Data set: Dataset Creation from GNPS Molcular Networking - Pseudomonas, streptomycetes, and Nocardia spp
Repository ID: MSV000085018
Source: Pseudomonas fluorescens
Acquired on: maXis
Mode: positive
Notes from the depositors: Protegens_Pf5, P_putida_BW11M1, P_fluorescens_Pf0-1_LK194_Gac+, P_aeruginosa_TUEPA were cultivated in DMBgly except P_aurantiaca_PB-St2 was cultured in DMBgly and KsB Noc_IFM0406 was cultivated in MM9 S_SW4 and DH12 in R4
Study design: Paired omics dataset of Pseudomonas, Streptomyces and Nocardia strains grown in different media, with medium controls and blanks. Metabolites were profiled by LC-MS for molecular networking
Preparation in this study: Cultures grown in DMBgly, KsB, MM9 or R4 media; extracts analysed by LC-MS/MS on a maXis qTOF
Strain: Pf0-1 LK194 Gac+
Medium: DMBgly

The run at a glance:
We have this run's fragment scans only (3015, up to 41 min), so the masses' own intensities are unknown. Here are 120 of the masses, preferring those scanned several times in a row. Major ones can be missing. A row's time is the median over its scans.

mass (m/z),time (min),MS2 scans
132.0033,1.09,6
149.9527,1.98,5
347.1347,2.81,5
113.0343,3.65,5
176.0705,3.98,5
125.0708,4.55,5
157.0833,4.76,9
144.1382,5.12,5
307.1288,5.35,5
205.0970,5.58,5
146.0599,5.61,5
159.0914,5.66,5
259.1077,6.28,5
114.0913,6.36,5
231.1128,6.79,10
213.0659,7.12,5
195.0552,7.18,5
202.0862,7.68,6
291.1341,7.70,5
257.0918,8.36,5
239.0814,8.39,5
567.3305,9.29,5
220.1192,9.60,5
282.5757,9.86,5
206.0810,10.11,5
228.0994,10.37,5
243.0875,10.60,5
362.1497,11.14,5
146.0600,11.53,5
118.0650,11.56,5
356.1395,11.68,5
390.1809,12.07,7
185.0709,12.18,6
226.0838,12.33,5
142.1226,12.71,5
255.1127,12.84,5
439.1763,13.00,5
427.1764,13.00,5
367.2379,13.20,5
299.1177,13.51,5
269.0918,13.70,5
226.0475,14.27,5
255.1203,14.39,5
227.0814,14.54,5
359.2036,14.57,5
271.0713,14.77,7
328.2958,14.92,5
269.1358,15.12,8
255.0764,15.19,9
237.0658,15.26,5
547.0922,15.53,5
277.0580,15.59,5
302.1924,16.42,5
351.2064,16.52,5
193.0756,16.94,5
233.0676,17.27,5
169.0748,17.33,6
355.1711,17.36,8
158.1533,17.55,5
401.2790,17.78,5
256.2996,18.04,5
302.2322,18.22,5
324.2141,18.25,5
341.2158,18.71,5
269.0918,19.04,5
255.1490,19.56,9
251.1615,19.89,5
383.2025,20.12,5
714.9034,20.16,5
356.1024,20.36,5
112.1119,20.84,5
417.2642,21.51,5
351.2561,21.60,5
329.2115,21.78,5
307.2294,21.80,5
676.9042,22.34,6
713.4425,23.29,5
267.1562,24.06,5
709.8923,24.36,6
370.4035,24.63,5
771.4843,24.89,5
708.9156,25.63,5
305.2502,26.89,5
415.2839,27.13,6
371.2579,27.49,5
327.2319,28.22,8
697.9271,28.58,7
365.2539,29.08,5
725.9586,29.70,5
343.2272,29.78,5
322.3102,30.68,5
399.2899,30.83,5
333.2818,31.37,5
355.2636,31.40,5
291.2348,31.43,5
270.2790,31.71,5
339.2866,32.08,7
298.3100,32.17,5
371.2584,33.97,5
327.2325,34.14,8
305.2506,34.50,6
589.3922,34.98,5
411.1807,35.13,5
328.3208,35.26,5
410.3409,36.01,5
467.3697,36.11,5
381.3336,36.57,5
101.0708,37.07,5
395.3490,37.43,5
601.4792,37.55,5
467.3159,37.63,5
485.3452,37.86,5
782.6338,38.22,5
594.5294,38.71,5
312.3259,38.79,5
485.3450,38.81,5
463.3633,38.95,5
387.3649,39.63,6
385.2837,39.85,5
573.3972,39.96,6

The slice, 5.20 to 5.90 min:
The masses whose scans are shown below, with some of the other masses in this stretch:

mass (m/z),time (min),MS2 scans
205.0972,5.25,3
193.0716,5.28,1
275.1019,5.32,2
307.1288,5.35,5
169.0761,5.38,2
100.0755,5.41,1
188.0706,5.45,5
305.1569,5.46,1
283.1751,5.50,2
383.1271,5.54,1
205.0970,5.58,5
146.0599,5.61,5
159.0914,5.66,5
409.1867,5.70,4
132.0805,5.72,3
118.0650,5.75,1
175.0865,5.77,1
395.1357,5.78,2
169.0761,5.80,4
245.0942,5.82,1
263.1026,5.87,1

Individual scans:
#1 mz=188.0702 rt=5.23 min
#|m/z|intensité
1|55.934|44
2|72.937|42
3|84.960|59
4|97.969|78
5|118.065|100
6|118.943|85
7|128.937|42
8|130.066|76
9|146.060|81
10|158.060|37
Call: Precursor loses CH2O to 158.060, C2H2O to 146.060. The ion is C11H10NO2+. Much of the strong signal is not assigned to this ion.

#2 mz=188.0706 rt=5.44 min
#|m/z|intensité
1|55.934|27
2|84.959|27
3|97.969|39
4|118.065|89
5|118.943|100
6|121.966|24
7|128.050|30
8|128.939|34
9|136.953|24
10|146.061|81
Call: Precursor loses C2H2O to 146.061, C2H4O2 to 128.050. Tentative composition C11H10NO2+. Much of the strong signal is not assigned to this ion.

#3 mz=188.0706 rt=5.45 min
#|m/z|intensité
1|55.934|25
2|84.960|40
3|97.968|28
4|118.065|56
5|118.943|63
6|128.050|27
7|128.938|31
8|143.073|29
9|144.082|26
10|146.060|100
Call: Precursor loses C2H2O to 146.060, CO2 to 144.082, C2H4O2 to 128.050. Fragments: 146.060 C9H8NO+, 128.050 C9H6N+, 118.065 C8H8N+. The ion is C11H10NO2+. Much of the strong signal is not assigned to this ion.

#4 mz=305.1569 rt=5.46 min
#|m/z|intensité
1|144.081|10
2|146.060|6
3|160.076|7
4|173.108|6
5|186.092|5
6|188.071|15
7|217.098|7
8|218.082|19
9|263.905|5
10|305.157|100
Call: No confident formula. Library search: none.

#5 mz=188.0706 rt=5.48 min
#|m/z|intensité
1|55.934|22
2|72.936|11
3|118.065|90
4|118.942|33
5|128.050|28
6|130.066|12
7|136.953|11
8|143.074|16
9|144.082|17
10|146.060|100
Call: The ion is C11H10NO2+. Estimated probability 1.00.

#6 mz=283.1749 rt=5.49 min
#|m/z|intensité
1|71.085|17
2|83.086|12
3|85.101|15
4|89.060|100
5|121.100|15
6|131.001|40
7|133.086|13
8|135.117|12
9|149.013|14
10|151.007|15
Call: Tentative composition C12H27O7+. The call may need more than this one scan. Estimated probability 0.59.
Chance of each structure for C12H26O7 [M+H]+:
26% Hexaethylene glycol, OCCOCCOCCOCCOCCOCCO
74% other

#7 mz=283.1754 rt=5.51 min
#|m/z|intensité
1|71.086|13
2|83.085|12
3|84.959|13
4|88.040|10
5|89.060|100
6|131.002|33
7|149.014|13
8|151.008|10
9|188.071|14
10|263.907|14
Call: [M+H]+ of C12H26O7; best candidate, uncertain: Hexaethylene glycol, OCCOCCOCCOCCOCCOCCO. Estimated probability 0.61.
Chance of each structure for C12H26O7 [M+H]+:
61% Hexaethylene glycol, OCCOCCOCCOCCOCCOCCO
39% other

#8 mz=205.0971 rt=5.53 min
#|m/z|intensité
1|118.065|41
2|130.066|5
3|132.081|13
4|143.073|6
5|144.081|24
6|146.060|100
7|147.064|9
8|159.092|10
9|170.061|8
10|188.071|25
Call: [M+H]+, C11H12N2O2, NC(Cc1c[nH]c2ccccc12)C(=O)O, Tryptophan [level 2]

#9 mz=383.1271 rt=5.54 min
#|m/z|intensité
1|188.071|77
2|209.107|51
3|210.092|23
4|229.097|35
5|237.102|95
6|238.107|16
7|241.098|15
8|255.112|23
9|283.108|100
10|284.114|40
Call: Ranked ion formulas (unconfirmed): C17H23N2O6S+ 0.41. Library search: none.

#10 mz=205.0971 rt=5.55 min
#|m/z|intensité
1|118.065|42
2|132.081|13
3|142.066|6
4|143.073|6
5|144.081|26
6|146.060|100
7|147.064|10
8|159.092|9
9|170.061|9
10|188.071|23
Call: Level 2: Tryptophan | C11H12N2O2 | [M+H]+ | NC(Cc1c[nH]c2ccccc12)C(=O)O

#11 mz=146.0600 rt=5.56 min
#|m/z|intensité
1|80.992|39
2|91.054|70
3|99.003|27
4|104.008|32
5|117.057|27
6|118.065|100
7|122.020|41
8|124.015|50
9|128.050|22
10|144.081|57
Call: Precursor loses H2O to 128.050, CO to 118.065. The ion is C9H8NO+. Possibly formed in the source. Much of the strong signal is not assigned to this ion.

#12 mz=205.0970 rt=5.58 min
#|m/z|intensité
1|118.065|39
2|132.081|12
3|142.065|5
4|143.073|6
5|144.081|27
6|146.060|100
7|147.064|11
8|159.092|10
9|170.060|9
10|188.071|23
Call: Level 2: Tryptophan | C11H12N2O2 | [M+H]+ | NC(Cc1c[nH]c2ccccc12)C(=O)O

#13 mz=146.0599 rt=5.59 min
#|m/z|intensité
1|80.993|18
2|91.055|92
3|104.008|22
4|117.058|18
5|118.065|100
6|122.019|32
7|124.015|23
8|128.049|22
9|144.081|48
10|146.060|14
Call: Fragment formulas: 118.065 C8H8N+, 91.055 C7H7+. The ion is C9H8NO+. Possibly formed in the source. Estimated probability 1.00.

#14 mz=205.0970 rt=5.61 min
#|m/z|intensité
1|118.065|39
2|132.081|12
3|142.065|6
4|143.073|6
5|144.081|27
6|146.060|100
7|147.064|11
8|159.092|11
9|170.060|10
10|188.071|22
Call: Tryptophan, C11H12N2O2, [M+H]+, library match (level 2). SMILES NC(Cc1c[nH]c2ccccc12)C(=O)O. Belongs to Indoles and derivatives.

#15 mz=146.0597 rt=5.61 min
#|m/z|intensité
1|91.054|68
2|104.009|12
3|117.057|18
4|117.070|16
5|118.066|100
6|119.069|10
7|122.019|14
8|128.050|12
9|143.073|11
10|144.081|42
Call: Assigned product ions: 128.050 C9H6N+, 118.066 C8H8N+, 91.054 C7H7+. The ion is C9H8NO+. Possibly formed in the source. Estimated probability 1.00.

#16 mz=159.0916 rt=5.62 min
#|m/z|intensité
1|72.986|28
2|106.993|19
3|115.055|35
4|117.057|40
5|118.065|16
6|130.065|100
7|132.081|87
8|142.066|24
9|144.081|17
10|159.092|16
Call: Ion C10H11N2+, likely [M+H]+ of C10H10N2; structure open. Estimated probability 0.92.
Chance of each structure for C10H10N2 [M+H]+:
18% 1,2,3,4-tetrahydropyrrolo[2,3-b]indole, c1ccc2c3c([nH]c2c1)NCC3
7% 4-(1H-pyridin-4-ylidene)-1H-pyridine, C1=CC(=C2C=CNC=C2)C=CN1
5% 3-(aziridin-2-yl)-1H-indole, c1ccc2c(C3CN3)c[nH]c2c1
5% 1,2,3,4-tetrahydropyrrolo[3,4-b]indole, c1ccc2c3c([nH]c2c1)CNC3
4% 2-(1H-indol-3-yl)ethanimine, N=CCc1c[nH]c2ccccc12
61% other

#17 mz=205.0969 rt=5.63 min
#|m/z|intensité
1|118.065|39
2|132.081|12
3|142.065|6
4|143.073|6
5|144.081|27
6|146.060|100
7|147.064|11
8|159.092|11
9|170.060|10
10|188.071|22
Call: Assigned ions: 146.060 C9H8NO+, 118.065 C8H8N+. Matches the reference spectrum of Tryptophan. Formula C11H12N2O2, ion [M+H]+, structure NC(Cc1c[nH]c2ccccc12)C(=O)O. No standard was run, so an isomer is possible. (Organoheterocyclic compounds > Indoles and derivatives)

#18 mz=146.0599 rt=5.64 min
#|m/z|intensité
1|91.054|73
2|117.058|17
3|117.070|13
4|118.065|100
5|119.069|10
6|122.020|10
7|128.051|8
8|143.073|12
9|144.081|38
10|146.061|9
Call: Peaks explained: 128.051 C9H6N+, 118.065 C8H8N+, 91.054 C7H7+. The ion is C9H8NO+. Possibly formed in the source. Estimated probability 1.00.

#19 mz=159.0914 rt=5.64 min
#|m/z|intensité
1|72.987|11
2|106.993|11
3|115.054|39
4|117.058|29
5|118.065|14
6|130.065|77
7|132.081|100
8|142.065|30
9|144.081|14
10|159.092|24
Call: Ion C10H11N2+, likely [M+H]+ of C10H10N2; structure open. Estimated probability 0.93.
Chance of each structure for C10H10N2 [M+H]+:
19% 1,2,3,4-tetrahydropyrrolo[2,3-b]indole, c1ccc2c3c([nH]c2c1)NCC3
7% 4-(1H-pyridin-4-ylidene)-1H-pyridine, C1=CC(=C2C=CNC=C2)C=CN1
5% 3-(aziridin-2-yl)-1H-indole, c1ccc2c(C3CN3)c[nH]c2c1
5% 1,2,3,4-tetrahydropyrrolo[3,4-b]indole, c1ccc2c3c([nH]c2c1)CNC3
4% 2-(1H-indol-3-yl)ethanimine, N=CCc1c[nH]c2ccccc12
60% other

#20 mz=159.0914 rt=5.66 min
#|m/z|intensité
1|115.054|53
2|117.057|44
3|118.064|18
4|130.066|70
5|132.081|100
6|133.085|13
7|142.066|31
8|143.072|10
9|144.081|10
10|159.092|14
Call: Fragment formulas: 142.066 C10H8N+, 132.081 C9H10N+, 130.066 C9H8N+, 115.054 C9H7+. Ion C10H11N2+, likely [M+H]+ of C10H10N2; structure open. Estimated probability 0.95.
Chance of each structure for C10H10N2 [M+H]+:
19% 1,2,3,4-tetrahydropyrrolo[2,3-b]indole, c1ccc2c3c([nH]c2c1)NCC3
7% 4-(1H-pyridin-4-ylidene)-1H-pyridine, C1=CC(=C2C=CNC=C2)C=CN1
5% 3-(aziridin-2-yl)-1H-indole, c1ccc2c(C3CN3)c[nH]c2c1
5% 1,2,3,4-tetrahydropyrrolo[3,4-b]indole, c1ccc2c3c([nH]c2c1)CNC3
4% 2-(1H-indol-3-yl)ethanimine, N=CCc1c[nH]c2ccccc12
60% other

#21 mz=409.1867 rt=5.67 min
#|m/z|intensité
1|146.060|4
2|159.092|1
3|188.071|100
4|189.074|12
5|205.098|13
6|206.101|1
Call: The ion is C22H25N4O4+. Estimated probability 0.99. Likely class: Indoles and derivatives.

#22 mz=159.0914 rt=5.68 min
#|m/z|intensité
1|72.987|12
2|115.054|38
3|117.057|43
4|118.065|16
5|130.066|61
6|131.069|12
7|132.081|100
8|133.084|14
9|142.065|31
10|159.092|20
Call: Ion C10H11N2+, likely [M+H]+ of C10H10N2; structure open. Estimated probability 0.91. Likely class: Indoles and derivatives.
Chance of each structure for C10H10N2 [M+H]+:
37% 1,2,3,4-tetrahydropyrrolo[2,3-b]indole, c1ccc2c3c([nH]c2c1)NCC3
10% 3-(aziridin-2-yl)-1H-indole, c1ccc2c(C3CN3)c[nH]c2c1
6% 2-(1H-indol-3-yl)ethanimine, N=CCc1c[nH]c2ccccc12
47% other

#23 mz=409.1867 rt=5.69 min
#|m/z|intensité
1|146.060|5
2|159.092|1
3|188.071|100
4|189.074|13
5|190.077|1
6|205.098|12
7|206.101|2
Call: Fragment formulas: 205.098 C11H13N2O2+, 188.071 C11H10NO2+, 146.060 C9H8NO+. The ion is C22H25N4O4+. Estimated probability 0.99. Likely class: Indoles and derivatives.

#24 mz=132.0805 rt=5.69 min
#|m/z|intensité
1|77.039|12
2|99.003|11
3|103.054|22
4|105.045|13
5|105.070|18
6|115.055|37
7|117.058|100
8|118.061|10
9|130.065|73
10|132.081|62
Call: Fragments: 115.055 C9H7+, 105.070 C8H9+, 103.054 C8H7+, 77.039 C6H5+. The ion is C9H10N+. Possibly formed in the source. Estimated probability 1.00.

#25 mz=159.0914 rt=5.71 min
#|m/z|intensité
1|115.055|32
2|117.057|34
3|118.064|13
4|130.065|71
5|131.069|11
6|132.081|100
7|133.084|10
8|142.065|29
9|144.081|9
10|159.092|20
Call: Ion C10H11N2+, likely [M+H]+ of C10H10N2; structure open. Estimated probability 0.92. Likely class: Indoles and derivatives.
Chance of each structure for C10H10N2 [M+H]+:
37% 1,2,3,4-tetrahydropyrrolo[2,3-b]indole, c1ccc2c3c([nH]c2c1)NCC3
10% 3-(aziridin-2-yl)-1H-indole, c1ccc2c(C3CN3)c[nH]c2c1
6% 2-(1H-indol-3-yl)ethanimine, N=CCc1c[nH]c2ccccc12
47% other

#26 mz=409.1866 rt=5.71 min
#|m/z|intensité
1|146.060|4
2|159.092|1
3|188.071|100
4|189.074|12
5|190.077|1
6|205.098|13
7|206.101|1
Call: The ion is C22H25N4O4+. Estimated probability 0.99. Likely class: Indoles and derivatives.

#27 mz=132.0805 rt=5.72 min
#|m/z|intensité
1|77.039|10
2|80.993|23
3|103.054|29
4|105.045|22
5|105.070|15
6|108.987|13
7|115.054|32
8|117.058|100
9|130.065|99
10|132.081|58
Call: Fragments: 115.054 C9H7+, 105.070 C8H9+, 103.054 C8H7+, 77.039 C6H5+. The ion is C9H10N+. Possibly formed in the source. Estimated probability 1.00.

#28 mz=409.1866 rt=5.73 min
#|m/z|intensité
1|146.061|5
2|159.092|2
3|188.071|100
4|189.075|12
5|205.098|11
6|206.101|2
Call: The ion is C22H25N4O4+. Estimated probability 0.99.

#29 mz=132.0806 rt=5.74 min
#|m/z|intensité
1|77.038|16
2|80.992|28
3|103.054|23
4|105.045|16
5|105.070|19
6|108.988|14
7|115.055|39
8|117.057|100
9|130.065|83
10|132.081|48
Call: Precursor loses NH3 to 115.055, HCN to 105.070. The ion is C9H10N+. Possibly formed in the source.

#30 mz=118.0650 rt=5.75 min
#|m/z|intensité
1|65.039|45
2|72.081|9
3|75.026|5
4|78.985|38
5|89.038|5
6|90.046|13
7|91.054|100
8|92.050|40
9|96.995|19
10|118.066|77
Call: The ion is C8H8N+. Estimated probability 1.00.

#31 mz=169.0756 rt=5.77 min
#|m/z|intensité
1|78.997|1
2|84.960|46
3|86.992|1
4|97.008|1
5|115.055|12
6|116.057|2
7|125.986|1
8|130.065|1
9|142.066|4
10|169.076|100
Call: Reads as calcium adduct ion (CaC5H13N4+). Estimated probability 0.55.

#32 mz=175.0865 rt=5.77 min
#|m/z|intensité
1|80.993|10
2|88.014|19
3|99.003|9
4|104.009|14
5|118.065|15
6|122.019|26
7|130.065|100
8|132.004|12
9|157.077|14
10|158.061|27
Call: Peaks explained: 158.061 C10H8NO+, 157.077 C10H9N2+, 130.065 C9H8N+, 118.065 C8H8N+. The ion is C10H11N2O+. Estimated probability 0.91.

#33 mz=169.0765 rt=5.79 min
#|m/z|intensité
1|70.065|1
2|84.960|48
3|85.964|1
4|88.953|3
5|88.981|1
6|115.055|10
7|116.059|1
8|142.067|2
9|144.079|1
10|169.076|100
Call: Reads as calcium adduct ion (CaC5H13N4+). Estimated probability 0.55.

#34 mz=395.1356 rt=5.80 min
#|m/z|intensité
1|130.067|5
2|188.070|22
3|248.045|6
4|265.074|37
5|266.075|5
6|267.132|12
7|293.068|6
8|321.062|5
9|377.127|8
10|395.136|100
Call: Precursor loses H2O to 377.127. No confident formula. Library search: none.

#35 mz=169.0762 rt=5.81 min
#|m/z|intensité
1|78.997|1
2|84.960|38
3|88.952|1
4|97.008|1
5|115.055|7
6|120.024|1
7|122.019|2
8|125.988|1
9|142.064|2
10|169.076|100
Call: Reads as calcium adduct ion (CaC5H13N4+). Estimated probability 0.55.

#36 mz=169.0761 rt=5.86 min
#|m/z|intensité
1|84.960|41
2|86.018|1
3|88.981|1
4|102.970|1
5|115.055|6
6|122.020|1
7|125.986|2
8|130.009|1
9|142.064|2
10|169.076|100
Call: Reads as calcium adduct ion (CaC5H13N4+). Estimated probability 0.55.

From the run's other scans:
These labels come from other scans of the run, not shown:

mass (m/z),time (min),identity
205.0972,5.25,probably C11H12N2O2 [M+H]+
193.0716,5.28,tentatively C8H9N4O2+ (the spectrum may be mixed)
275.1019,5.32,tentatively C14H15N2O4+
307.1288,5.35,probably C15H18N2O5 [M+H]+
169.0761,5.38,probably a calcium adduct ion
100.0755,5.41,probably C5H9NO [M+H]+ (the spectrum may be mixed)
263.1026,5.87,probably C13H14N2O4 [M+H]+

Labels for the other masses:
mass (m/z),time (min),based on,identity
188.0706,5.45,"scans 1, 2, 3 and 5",probably C11H10NO2+ (the spectrum may be mixed)
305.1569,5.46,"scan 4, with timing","probably [M+Na]+ of the molecule that gives 283.1751 (tentatively Hexaethylene glycol), usually a lab contaminant"
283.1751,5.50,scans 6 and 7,"tentatively Hexaethylene glycol, C12H26O7 [M+H]+, usually a lab contaminant"
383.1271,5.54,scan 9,unassigned
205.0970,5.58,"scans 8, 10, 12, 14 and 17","putatively Tryptophan, C11H12N2O2 [M+H]+"
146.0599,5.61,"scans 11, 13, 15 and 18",probably C9H8NO+ (the spectrum may be mixed)
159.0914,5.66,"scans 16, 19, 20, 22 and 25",probably C10H10N2 [M+H]+
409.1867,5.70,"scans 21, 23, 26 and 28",C22H25N4O4+
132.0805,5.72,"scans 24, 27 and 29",C9H10N+
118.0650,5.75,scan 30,C8H8N+
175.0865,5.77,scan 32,C10H11N2O+
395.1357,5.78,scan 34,unassigned
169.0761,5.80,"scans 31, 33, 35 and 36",probably a calcium adduct ion
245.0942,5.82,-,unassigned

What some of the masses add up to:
- At 5.50 min, 2 masses probably come from one molecule, tentatively Hexaethylene glycol (C12H26O7), usually a lab contaminant: 283.1751 [M+H]+ and 305.1569 [M+Na]+.